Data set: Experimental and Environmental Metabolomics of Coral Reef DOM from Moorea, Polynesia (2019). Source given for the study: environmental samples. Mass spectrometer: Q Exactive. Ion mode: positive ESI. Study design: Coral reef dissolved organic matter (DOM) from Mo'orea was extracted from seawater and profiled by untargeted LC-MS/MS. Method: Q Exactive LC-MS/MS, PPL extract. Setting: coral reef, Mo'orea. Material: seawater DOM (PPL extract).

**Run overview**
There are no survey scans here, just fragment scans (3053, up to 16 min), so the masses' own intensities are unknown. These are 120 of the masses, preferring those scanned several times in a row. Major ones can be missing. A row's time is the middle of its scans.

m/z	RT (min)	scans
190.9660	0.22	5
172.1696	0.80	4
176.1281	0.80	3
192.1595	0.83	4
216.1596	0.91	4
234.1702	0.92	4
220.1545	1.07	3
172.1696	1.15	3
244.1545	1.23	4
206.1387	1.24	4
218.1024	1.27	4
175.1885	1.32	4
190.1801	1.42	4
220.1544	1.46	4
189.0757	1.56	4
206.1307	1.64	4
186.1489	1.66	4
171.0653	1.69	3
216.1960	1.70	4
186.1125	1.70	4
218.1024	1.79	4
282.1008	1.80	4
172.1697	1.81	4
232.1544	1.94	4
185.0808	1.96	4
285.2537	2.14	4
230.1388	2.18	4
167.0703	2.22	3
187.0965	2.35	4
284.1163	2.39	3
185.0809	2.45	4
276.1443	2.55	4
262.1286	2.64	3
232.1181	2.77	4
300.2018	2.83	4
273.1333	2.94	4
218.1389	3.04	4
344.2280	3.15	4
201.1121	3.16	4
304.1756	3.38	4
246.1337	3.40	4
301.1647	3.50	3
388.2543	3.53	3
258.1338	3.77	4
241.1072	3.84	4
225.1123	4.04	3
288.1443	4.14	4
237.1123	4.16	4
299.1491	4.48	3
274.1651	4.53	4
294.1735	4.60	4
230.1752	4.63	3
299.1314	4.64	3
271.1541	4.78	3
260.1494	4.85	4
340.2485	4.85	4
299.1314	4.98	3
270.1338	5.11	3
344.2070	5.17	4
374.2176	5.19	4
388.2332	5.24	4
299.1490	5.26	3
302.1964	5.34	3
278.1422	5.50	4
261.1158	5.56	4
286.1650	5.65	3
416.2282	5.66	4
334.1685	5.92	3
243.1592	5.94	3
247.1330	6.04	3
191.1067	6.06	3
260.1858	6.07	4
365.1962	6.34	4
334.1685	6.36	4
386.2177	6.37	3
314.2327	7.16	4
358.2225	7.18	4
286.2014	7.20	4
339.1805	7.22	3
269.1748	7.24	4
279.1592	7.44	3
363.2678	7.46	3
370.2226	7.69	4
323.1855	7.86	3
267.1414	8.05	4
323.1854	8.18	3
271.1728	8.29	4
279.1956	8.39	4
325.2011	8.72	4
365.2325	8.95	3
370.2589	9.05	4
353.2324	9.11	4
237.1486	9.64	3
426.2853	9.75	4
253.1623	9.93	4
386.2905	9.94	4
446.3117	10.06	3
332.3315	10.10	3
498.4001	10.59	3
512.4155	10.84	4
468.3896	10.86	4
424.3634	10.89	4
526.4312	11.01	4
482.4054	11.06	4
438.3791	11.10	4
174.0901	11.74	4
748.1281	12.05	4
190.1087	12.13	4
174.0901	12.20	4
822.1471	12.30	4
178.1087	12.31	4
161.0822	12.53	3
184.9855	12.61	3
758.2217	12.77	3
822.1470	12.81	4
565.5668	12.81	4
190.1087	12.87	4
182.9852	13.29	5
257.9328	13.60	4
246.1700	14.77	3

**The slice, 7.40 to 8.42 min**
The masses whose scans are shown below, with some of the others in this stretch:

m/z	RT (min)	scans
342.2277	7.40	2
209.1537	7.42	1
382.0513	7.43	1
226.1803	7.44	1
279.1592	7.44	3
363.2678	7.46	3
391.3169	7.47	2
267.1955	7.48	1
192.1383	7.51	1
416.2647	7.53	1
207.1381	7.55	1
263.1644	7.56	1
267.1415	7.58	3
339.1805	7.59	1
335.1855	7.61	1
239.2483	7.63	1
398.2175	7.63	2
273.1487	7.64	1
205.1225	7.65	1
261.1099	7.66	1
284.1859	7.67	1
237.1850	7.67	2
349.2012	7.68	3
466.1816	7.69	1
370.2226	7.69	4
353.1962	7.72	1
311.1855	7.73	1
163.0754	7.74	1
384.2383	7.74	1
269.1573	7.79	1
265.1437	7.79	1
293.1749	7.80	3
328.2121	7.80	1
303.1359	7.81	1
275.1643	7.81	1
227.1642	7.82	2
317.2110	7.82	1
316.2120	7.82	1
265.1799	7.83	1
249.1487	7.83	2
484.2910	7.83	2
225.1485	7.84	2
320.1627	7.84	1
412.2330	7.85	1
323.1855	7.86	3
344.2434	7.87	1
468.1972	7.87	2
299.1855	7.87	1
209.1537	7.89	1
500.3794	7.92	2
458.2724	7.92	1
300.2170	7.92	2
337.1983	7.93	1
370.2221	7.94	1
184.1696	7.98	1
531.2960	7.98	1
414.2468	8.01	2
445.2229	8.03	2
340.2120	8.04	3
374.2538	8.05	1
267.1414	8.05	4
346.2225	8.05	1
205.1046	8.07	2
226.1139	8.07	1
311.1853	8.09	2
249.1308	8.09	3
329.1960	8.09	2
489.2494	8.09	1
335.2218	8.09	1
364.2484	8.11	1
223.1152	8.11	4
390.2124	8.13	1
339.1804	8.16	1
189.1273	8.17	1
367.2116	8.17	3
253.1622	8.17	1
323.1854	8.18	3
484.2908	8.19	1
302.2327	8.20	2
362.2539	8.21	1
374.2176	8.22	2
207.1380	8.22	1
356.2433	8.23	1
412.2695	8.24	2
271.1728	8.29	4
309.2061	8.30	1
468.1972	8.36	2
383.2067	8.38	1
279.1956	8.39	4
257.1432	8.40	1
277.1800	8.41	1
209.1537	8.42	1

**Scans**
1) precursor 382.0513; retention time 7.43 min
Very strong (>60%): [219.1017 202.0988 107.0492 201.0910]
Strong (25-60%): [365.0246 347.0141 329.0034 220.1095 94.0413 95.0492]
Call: Neutral losses: NH3 to 365.0246, H2O + NH3 to 347.0141. Fragments with one fitting formula: 107.0492 C7H7O+, 95.0492 C6H7O+. Candidate ion formulas, none certain: C17H17ClNO5S+ 0.33. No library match.

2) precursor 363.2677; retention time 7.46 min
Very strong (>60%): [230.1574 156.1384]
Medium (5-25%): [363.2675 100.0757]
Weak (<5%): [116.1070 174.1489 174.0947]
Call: Fragments with one fitting formula: 156.1384 C9H18NO+, 100.0757 C5H10NO+. Candidate ion formulas, none certain: C18H39N2O3S+ 0.11. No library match.

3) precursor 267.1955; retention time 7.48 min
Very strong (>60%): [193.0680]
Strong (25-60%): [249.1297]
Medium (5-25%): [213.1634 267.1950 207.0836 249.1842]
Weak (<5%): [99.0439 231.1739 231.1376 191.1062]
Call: Ion formula C16H27O3+; adduct and structure open. This scan alone may not settle the call. Some main peaks are unassigned, so the spectrum may be mixed.

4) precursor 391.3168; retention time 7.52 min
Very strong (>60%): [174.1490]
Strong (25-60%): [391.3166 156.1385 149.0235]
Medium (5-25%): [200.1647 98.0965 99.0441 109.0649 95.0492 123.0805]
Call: Best ion formula, uncertain: C20H43N2O5+. This scan alone may not settle the call.
Peak formulas, by exact mass: 95.0492 = C6H7O+ | 98.0965 = C6H12N+ | 99.0441 = C5H7O2+ | 109.0649 = C7H9O+ | 156.1385 = C9H18NO+ | 174.1490 = C9H20NO2+ | 200.1647 = C11H22NO2+ | 391.3166 = C20H43N2O5+ (precursor)

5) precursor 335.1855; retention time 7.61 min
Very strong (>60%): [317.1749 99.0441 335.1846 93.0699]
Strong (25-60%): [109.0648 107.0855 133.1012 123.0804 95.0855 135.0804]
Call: Ion formula C19H27O5+; adduct and structure open. This scan alone may not settle the call.
Peak formulas, by exact mass: 93.0699 = C7H9+ | 95.0855 = C7H11+ | 99.0441 = C5H7O2+ | 107.0855 = C8H11+ | 109.0648 = C7H9O+ | 317.1749 = C19H25O4+ | 335.1846 = C19H27O5+ (precursor)

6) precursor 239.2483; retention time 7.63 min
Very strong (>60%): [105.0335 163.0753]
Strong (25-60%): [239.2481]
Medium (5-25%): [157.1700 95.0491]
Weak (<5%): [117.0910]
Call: Fragments with one fitting formula: 157.1700 C9H21N2+. No formula scored well. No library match.

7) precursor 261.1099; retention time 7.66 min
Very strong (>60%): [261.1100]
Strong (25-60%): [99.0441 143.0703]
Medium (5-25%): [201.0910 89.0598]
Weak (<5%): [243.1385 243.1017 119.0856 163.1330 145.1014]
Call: Ion C13H18NaO4+, likely [M+Na]+ of C13H18O4; structure open.
Peak formulas, by exact mass: 89.0598 = C4H9O2+ | 99.0441 = C5H7O2+ | 119.0856 = C9H11+ | 143.0703 = C7H11O3+ | 145.1014 = C11H13+ | 201.0910 = C13H13O2+ | 261.1100 = C13H18NaO4+ (precursor)

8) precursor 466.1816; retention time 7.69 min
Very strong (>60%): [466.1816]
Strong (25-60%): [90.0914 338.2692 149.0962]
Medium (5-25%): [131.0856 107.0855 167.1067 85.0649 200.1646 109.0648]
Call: Fragments with one fitting formula: 167.1067 C10H15O2+, 131.0856 C10H11+, 109.0648 C7H9O+, 107.0855 C8H11+, 90.0914 C4H12NO+, 85.0649 C5H9O+. No formula scored well. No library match.

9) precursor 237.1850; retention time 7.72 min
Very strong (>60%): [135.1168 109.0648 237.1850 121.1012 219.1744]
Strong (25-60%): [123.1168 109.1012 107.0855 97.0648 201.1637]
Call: Ion formula C15H25O2+; adduct and structure open.
Peak formulas, by exact mass: 97.0648 = C6H9O+ | 107.0855 = C8H11+ | 109.0648 = C7H9O+ | 109.1012 = C8H13+ | 123.1168 = C9H15+ | 135.1168 = C10H15+ | 201.1637 = C15H21+ | 219.1744 = C15H23O+ | 237.1850 = C15H25O2+ (precursor)

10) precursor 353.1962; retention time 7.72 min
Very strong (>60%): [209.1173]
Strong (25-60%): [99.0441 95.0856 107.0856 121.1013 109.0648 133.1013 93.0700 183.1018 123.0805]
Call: Ion formula C19H29O6+; adduct and structure open.
Peak formulas, by exact mass: 93.0700 = C7H9+ | 95.0856 = C7H11+ | 99.0441 = C5H7O2+ | 107.0856 = C8H11+ | 109.0648 = C7H9O+ | 183.1018 = C10H15O3+ | 209.1173 = C12H17O3+

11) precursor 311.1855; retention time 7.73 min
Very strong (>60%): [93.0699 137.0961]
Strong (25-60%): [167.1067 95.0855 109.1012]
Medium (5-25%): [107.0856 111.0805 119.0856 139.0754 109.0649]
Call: Ion formula C17H27O5+; adduct and structure open.
Peak formulas, by exact mass: 93.0699 = C7H9+ | 95.0855 = C7H11+ | 107.0856 = C8H11+ | 109.0649 = C7H9O+ | 109.1012 = C8H13+ | 111.0805 = C7H11O+ | 119.0856 = C9H11+ | 137.0961 = C9H13O+ | 139.0754 = C8H11O2+ | 167.1067 = C10H15O2+

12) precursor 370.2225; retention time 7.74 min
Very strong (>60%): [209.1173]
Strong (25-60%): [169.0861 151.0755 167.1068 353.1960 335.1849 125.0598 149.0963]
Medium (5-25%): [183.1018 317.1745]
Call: Ion C19H32NO6+, likely [M+NH4]+ of C19H28O6; structure open.
Peak formulas, by exact mass: 125.0598 = C7H9O2+ | 151.0755 = C9H11O2+ | 167.1068 = C10H15O2+ | 169.0861 = C9H13O3+ | 183.1018 = C10H15O3+ | 209.1173 = C12H17O3+ | 317.1745 = C19H25O4+ | 335.1849 = C19H27O5+ | 353.1960 = C19H29O6+

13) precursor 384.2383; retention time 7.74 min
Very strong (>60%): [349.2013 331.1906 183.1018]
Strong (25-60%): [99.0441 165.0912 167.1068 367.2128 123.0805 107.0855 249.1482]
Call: Ion C20H34NO6+, likely [M+NH4]+ of C20H30O6; structure open.
Peak formulas, by exact mass: 99.0441 = C5H7O2+ | 107.0855 = C8H11+ | 165.0912 = C10H13O2+ | 167.1068 = C10H15O2+ | 183.1018 = C10H15O3+ | 249.1482 = C15H21O3+ | 331.1906 = C20H27O4+ | 349.2013 = C20H29O5+ | 367.2128 = C20H31O6+

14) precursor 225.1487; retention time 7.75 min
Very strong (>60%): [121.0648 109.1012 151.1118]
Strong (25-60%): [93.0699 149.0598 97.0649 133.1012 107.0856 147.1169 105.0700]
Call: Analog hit: 3a-hydroxy-3,5a,9-trimethyl-2H,3H,3aH,4H,5H,5aH,6H,7H,8H,9bH-naphtho[1,2-b]furan-2-one | CC1=C2C3OC(=O)C(C)C3(O)CCC2(C)CCC1 | [M+H]+ | delta -26.0157 | -C2H2. 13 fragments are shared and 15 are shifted. Formula C13H20O3, [M+H]+. The scaffold is a hypothesis.
Peak formulas, by exact mass: 93.0699 = C7H9+ | 97.0649 = C6H9O+ | 105.0700 = C8H9+ | 107.0856 = C8H11+ | 109.1012 = C8H13+ | 121.0648 = C8H9O+ | 147.1169 = C11H15+ | 151.1118 = C10H15O+

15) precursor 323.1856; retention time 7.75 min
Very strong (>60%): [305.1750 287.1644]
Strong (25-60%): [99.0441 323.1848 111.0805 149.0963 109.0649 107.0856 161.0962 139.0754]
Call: Ion formula C18H27O5+; adduct and structure open.
Peak formulas, by exact mass: 99.0441 = C5H7O2+ | 107.0856 = C8H11+ | 109.0649 = C7H9O+ | 111.0805 = C7H11O+ | 139.0754 = C8H11O2+ | 161.0962 = C11H13O+ | 287.1644 = C18H23O3+ | 305.1750 = C18H25O4+ | 323.1848 = C18H27O5+ (precursor)

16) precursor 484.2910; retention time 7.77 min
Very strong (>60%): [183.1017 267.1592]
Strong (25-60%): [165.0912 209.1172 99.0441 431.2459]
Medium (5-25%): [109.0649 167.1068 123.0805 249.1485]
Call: Ion C25H42NO8+, likely [M+NH4]+ of C25H38O8; structure open.
Peak formulas, by exact mass: 99.0441 = C5H7O2+ | 109.0649 = C7H9O+ | 165.0912 = C10H13O2+ | 167.1068 = C10H15O2+ | 183.1017 = C10H15O3+ | 209.1172 = C12H17O3+ | 249.1485 = C15H21O3+ | 267.1592 = C15H23O4+

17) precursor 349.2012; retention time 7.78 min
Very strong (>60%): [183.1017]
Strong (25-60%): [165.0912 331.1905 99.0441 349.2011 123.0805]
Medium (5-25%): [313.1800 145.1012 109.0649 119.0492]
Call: Ion formula C20H29O5+; adduct and structure open.
Peak formulas, by exact mass: 99.0441 = C5H7O2+ | 109.0649 = C7H9O+ | 119.0492 = C8H7O+ | 145.1012 = C11H13+ | 165.0912 = C10H13O2+ | 183.1017 = C10H15O3+ | 313.1800 = C20H25O3+ | 331.1905 = C20H27O4+ | 349.2011 = C20H29O5+ (precursor)

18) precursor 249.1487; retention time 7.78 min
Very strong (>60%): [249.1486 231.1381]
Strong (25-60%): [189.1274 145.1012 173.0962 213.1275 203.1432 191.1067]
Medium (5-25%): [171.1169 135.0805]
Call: Ion formula C15H21O3+; adduct and structure open. Class: Prenol lipids.
Peak formulas, by exact mass: 145.1012 = C11H13+ | 171.1169 = C13H15+ | 173.0962 = C12H13O+ | 189.1274 = C13H17O+ | 191.1067 = C12H15O2+ | 203.1432 = C14H19O+ | 213.1275 = C15H17O+ | 231.1381 = C15H19O2+ | 249.1486 = C15H21O3+ (precursor)

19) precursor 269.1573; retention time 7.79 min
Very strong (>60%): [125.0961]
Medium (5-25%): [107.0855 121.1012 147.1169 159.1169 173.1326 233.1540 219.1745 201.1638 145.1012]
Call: Ion C15H25O2S+, likely [M+H]+ of C15H24O2S; structure open.
Peak formulas, by exact mass: 107.0855 = C8H11+ | 125.0961 = C8H13O+ | 145.1012 = C11H13+ | 147.1169 = C11H15+ | 159.1169 = C12H15+ | 173.1326 = C13H17+ | 201.1638 = C15H21+ | 219.1745 = C15H23O+ | 233.1540 = C15H21O2+

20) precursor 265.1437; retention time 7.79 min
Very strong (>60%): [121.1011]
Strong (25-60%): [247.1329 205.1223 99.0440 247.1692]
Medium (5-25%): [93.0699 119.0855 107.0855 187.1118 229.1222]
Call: Ion formula C15H21O4+; adduct and structure open.
Peak formulas, by exact mass: 93.0699 = C7H9+ | 99.0440 = C5H7O2+ | 107.0855 = C8H11+ | 119.0855 = C9H11+ | 187.1118 = C13H15O+ | 205.1223 = C13H17O2+ | 229.1222 = C15H17O2+ | 247.1329 = C15H19O3+

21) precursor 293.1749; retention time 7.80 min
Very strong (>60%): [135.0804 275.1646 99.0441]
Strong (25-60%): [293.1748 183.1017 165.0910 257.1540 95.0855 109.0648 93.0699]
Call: Ion formula C17H25O4+; adduct and structure open.
Peak formulas, by exact mass: 93.0699 = C7H9+ | 95.0855 = C7H11+ | 99.0441 = C5H7O2+ | 109.0648 = C7H9O+ | 165.0910 = C10H13O2+ | 183.1017 = C10H15O3+ | 257.1540 = C17H21O2+ | 275.1646 = C17H23O3+ | 293.1748 = C17H25O4+ (precursor)

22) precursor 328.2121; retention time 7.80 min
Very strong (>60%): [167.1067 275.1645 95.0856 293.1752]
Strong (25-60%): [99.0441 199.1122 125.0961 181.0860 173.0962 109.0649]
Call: Ion formula C17H30NO5+; adduct and structure open.
Peak formulas, by exact mass: 95.0856 = C7H11+ | 99.0441 = C5H7O2+ | 109.0649 = C7H9O+ | 125.0961 = C8H13O+ | 167.1067 = C10H15O2+ | 173.0962 = C12H13O+ | 181.0860 = C10H13O3+ | 199.1122 = C14H15O+ | 275.1645 = C17H23O3+ | 293.1752 = C17H25O4+

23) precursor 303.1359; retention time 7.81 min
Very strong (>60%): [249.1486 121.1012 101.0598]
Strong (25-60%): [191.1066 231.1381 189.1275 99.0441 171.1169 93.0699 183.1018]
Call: Best ion formula, uncertain: C16H24KO3+. Another ion of the same compound would help confirm this.
Peak formulas, by exact mass: 93.0699 = C7H9+ | 99.0441 = C5H7O2+ | 101.0598 = C5H9O2+ | 171.1169 = C13H15+ | 183.1018 = C10H15O3+ | 189.1275 = C13H17O+ | 191.1066 = C12H15O2+ | 231.1381 = C15H19O2+ | 249.1486 = C15H21O3+

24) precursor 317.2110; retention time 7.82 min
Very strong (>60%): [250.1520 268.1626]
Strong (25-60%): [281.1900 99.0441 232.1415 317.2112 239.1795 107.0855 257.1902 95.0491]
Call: Ion formula C20H29O3+; adduct and structure open.
Peak formulas, by exact mass: 95.0491 = C6H7O+ | 99.0441 = C5H7O2+ | 107.0855 = C8H11+ | 239.1795 = C18H23+ | 257.1902 = C18H25O+ | 281.1900 = C20H25O+ | 317.2112 = C20H29O3+ (precursor)

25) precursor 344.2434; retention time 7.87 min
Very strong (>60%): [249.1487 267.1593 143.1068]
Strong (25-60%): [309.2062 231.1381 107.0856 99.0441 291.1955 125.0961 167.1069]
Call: Best ion formula, uncertain: C18H34NO5+.
Peak formulas, by exact mass: 99.0441 = C5H7O2+ | 107.0856 = C8H11+ | 125.0961 = C8H13O+ | 143.1068 = C8H15O2+ | 167.1069 = C10H15O2+ | 231.1381 = C15H19O2+ | 249.1487 = C15H21O3+ | 267.1593 = C15H23O4+ | 291.1955 = C18H27O3+ | 309.2062 = C18H29O4+

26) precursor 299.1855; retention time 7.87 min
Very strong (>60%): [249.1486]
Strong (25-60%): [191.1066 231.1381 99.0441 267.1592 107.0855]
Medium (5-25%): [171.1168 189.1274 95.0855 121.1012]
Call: Ion C16H27O5+, likely [M+H]+ of C16H26O5; structure open.
Peak formulas, by exact mass: 95.0855 = C7H11+ | 99.0441 = C5H7O2+ | 107.0855 = C8H11+ | 171.1168 = C13H15+ | 189.1274 = C13H17O+ | 231.1381 = C15H19O2+ | 249.1486 = C15H21O3+ | 267.1592 = C15H23O4+

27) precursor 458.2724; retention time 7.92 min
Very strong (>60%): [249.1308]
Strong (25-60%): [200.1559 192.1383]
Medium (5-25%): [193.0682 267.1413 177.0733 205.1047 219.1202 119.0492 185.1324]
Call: Best ion formula, uncertain: C27H40NO3S+.
Peak formulas, by exact mass: 119.0492 = C8H7O+ | 177.0733 = C11H13S+ | 185.1324 = C14H17+ | 192.1383 = C12H18NO+ | 193.0682 = C11H13OS+ | 200.1559 = C15H20+• | 205.1047 = C13H17S+ | 219.1202 = C14H19S+ | 249.1308 = C15H21OS+ | 267.1413 = C15H23O2S+

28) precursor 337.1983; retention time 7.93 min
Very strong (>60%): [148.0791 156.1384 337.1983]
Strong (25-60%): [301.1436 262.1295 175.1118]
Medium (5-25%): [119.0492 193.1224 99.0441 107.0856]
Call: Fragments with one fitting formula: 156.1384 C9H18NO+, 107.0856 C8H11+, 99.0441 C5H7O2+. No formula scored well. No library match.

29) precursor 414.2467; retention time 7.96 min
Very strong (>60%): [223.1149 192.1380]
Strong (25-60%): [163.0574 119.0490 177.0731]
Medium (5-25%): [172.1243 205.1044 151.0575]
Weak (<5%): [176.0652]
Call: Candidate ion formulas, none certain: C25H36NO2S+ 0.73. If right, neutral C25H35NO2S, [M+H]+. Assuming C25H36NO2S+: fragments: 223.1149 C13H19OS+, 205.1044 C13H17S+, 192.1380 C12H18NO+, 177.0731 C11H13S+, 163.0574 C10H11S+, 151.0575 C9H11S+, 119.0490 C8H7O+. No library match.

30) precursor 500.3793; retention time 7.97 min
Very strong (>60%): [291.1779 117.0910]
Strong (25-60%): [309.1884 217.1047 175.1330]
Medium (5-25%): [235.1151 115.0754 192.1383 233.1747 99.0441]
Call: Ion formula C24H54NO9+; adduct and structure open. Some main peaks are unassigned, so the spectrum may be mixed.

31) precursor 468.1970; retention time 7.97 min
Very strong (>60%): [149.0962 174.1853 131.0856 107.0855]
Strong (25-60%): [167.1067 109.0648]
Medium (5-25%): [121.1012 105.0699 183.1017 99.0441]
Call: Fragments with one fitting formula: 174.1853 C10H24NO+, 167.1067 C10H15O2+, 131.0856 C10H11+, 109.0648 C7H9O+, 107.0855 C8H11+, 105.0699 C8H9+, 99.0441 C5H7O2+. No formula scored well. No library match.

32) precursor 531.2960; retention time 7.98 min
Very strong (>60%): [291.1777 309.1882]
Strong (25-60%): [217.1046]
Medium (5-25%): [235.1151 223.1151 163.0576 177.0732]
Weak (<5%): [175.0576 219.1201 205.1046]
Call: Candidate ion formulas, none certain: C31H47O3S2+ 0.08. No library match.

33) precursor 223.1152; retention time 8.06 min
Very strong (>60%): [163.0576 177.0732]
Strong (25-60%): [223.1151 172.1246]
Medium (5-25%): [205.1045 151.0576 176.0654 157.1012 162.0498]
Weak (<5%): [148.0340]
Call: Ion formula C13H19OS+; adduct and structure open. Class: Thiophenols.
Peak formulas, by exact mass: 151.0576 = C9H11S+ | 157.1012 = C12H13+ | 163.0576 = C10H11S+ | 172.1246 = C13H16+• | 176.0654 = C11H12S+• | 177.0732 = C11H13S+ | 205.1045 = C13H17S+ | 223.1151 = C13H19OS+ (precursor)

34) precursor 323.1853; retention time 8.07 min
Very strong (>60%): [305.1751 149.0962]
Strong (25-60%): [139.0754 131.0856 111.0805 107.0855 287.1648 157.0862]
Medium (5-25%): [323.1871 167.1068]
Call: Ion formula C18H27O5+; adduct and structure open.
Peak formulas, by exact mass: 107.0855 = C8H11+ | 111.0805 = C7H11O+ | 131.0856 = C10H11+ | 139.0754 = C8H11O2+ | 157.0862 = C8H13O3+ | 167.1068 = C10H15O2+ | 287.1648 = C18H23O3+ | 305.1751 = C18H25O4+ | 323.1871 = C18H27O5+ (precursor)

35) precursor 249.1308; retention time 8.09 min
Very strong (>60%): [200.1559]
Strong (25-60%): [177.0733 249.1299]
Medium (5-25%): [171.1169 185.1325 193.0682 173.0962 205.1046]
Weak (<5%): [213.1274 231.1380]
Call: Best ion formula, uncertain: C15H21OS+.
Peak formulas, by exact mass: 171.1169 = C13H15+ | 173.0962 = C12H13O+ | 177.0733 = C11H13S+ | 185.1325 = C14H17+ | 193.0682 = C11H13OS+ | 200.1559 = C15H20+• | 205.1046 = C13H17S+ | 213.1274 = C15H17O+ | 249.1299 = C15H21OS+ (precursor)

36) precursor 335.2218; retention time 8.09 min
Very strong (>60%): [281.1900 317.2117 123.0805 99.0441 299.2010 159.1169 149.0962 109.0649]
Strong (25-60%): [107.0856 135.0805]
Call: Ion formula C20H31O4+; adduct and structure open.
Peak formulas, by exact mass: 99.0441 = C5H7O2+ | 107.0856 = C8H11+ | 109.0649 = C7H9O+ | 159.1169 = C12H15+ | 281.1900 = C20H25O+ | 299.2010 = C20H27O2+ | 317.2117 = C20H29O3+

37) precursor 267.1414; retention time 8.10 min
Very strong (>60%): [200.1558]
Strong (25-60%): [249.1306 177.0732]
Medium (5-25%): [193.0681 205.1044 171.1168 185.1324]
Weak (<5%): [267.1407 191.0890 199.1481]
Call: Ion formula C15H23O2S+; adduct and structure open.
Peak formulas, by exact mass: 171.1168 = C13H15+ | 177.0732 = C11H13S+ | 185.1324 = C14H17+ | 193.0681 = C11H13OS+ | 200.1558 = C15H20+• | 205.1044 = C13H17S+ | 249.1306 = C15H21OS+ | 267.1407 = C15H23O2S+ (precursor)

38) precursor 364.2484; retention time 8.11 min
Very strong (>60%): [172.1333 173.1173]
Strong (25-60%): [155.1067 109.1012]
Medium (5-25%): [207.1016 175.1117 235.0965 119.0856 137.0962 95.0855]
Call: Ion formula C21H34NO4+; adduct and structure open.
Peak formulas, by exact mass: 95.0855 = C7H11+ | 109.1012 = C8H13+ | 119.0856 = C9H11+ | 137.0962 = C9H13O+ | 155.1067 = C9H15O2+ | 172.1333 = C9H18NO2+ | 173.1173 = C9H17O3+ | 175.1117 = C12H15O+ | 207.1016 = C12H15O3+ | 235.0965 = C13H15O4+

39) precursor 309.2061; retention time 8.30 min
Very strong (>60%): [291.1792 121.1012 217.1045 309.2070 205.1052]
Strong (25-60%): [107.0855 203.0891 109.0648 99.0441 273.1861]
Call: Best ion formula, uncertain: C18H29O4+.
Peak formulas, by exact mass: 99.0441 = C5H7O2+ | 107.0855 = C8H11+ | 109.0648 = C7H9O+ | 309.2070 = C18H29O4+ (precursor)

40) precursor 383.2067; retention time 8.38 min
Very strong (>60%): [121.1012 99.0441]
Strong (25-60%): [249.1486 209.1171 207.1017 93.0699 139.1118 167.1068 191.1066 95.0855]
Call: Ion formula C20H31O7+; adduct and structure open.
Peak formulas, by exact mass: 93.0699 = C7H9+ | 95.0855 = C7H11+ | 99.0441 = C5H7O2+ | 139.1118 = C9H15O+ | 167.1068 = C10H15O2+ | 191.1066 = C12H15O2+ | 207.1017 = C12H15O3+ | 209.1171 = C12H17O3+ | 249.1486 = C15H21O3+

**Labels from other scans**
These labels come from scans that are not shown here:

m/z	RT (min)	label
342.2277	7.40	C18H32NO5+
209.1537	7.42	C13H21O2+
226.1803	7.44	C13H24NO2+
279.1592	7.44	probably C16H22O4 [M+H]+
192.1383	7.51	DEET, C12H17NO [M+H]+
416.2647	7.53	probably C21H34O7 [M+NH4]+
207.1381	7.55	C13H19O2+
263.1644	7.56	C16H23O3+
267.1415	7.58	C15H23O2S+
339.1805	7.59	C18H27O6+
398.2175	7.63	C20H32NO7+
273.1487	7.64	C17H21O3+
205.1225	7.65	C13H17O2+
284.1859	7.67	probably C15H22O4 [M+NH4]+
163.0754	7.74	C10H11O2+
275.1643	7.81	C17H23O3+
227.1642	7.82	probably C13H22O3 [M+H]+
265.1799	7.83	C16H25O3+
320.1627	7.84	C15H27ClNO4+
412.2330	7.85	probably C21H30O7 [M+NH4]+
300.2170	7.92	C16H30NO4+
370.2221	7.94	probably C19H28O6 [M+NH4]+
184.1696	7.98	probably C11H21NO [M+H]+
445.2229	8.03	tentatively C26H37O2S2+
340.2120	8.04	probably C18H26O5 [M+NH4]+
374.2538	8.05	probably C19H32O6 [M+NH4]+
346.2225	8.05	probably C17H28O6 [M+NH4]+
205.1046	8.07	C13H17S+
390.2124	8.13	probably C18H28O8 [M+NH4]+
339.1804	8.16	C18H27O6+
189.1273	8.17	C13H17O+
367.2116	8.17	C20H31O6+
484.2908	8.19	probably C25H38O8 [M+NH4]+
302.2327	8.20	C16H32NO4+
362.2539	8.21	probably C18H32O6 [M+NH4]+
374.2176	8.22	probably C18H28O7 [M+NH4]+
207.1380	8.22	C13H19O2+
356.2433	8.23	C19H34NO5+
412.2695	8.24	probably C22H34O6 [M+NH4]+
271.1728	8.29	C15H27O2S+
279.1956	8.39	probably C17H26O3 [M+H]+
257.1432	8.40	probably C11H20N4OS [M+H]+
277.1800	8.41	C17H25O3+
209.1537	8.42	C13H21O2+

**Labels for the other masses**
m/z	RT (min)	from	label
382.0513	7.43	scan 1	unknown
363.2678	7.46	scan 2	unknown
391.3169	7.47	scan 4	tentatively C20H43N2O5+
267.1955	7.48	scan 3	probably C16H27O3+ (the spectrum may be mixed)
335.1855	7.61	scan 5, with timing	probably [M+H-H2O]+ of the molecule that gives 370.2226 (C19H28O6)
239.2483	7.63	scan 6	unknown
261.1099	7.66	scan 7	probably C13H18O4 [M+Na]+
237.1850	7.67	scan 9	C15H25O2+
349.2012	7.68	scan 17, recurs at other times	C20H29O5+ (perhaps background, or a peak's tail)
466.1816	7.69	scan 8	unknown
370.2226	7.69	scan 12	probably C19H28O6 [M+NH4]+
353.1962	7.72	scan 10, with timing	probably [M+H]+ of the molecule that gives 370.2226 (C19H28O6)
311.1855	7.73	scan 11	C17H27O5+
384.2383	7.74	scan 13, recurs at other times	probably C20H30O6 [M+NH4]+ (perhaps background, or a peak's tail)
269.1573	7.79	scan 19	probably C15H24O2S [M+H]+
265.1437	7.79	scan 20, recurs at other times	C15H21O4+ (perhaps background, or a peak's tail)
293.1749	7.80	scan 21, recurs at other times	C17H25O4+ (perhaps background, or a peak's tail)
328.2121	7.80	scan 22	C17H30NO5+
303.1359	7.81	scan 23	tentatively C16H24KO3+
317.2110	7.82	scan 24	C20H29O3+
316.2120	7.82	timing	probably [M+NH4]+ of the molecule that gives 299.1855 (C16H26O5)
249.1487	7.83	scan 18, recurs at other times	C15H21O3+ (perhaps background, or a peak's tail)
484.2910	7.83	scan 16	probably C25H38O8 [M+NH4]+
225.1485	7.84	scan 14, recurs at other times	probably C13H20O3 [M+H]+ (perhaps background, or a peak's tail)
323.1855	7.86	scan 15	C18H27O5+
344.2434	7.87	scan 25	tentatively C18H34NO5+
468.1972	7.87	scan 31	unknown
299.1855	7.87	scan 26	probably C16H26O5 [M+H]+
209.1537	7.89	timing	probably [M+H-H2O]+ of the molecule that gives 227.1642 (C13H22O3)
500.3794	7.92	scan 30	probably C24H54NO9+ (the spectrum may be mixed)
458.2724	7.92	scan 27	tentatively C27H40NO3S+
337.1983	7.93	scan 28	unknown
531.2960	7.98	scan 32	unknown
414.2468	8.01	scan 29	unknown
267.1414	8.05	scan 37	C15H23O2S+
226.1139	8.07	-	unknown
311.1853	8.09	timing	probably [M+H-H2O]+ of the molecule that gives 346.2225 (C17H28O6)
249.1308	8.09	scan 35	tentatively C15H21OS+
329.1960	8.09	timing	probably [M+H]+ of the molecule that gives 346.2225 (C17H28O6)
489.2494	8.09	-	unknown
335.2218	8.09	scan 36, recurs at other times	C20H31O4+ (perhaps background, or a peak's tail)
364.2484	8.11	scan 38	C21H34NO4+
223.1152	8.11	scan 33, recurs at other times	C13H19OS+ (perhaps background, or a peak's tail)
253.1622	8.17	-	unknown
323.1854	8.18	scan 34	C18H27O5+
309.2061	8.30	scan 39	tentatively C18H29O4+
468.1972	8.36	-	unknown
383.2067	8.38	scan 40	C20H31O7+

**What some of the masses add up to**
- At 7.69 min, 3 masses probably come from one molecule, C19H28O6: 370.2226 [M+NH4]+, 353.1962 [M+H]+ and 335.1855 [M+H-H2O]+.
- At 7.82 min, 2 masses probably come from one molecule, C13H22O3: 227.1642 [M+H]+ and 209.1537 [M+H-H2O]+.
- At 7.87 min, 2 masses probably come from one molecule, C16H26O5: 299.1855 [M+H]+ and 316.2120 [M+NH4]+.
- At 8.05 min, 3 masses probably come from one molecule, C17H28O6: 346.2225 [M+NH4]+, 329.1960 [M+H]+ and 311.1853 [M+H-H2O]+.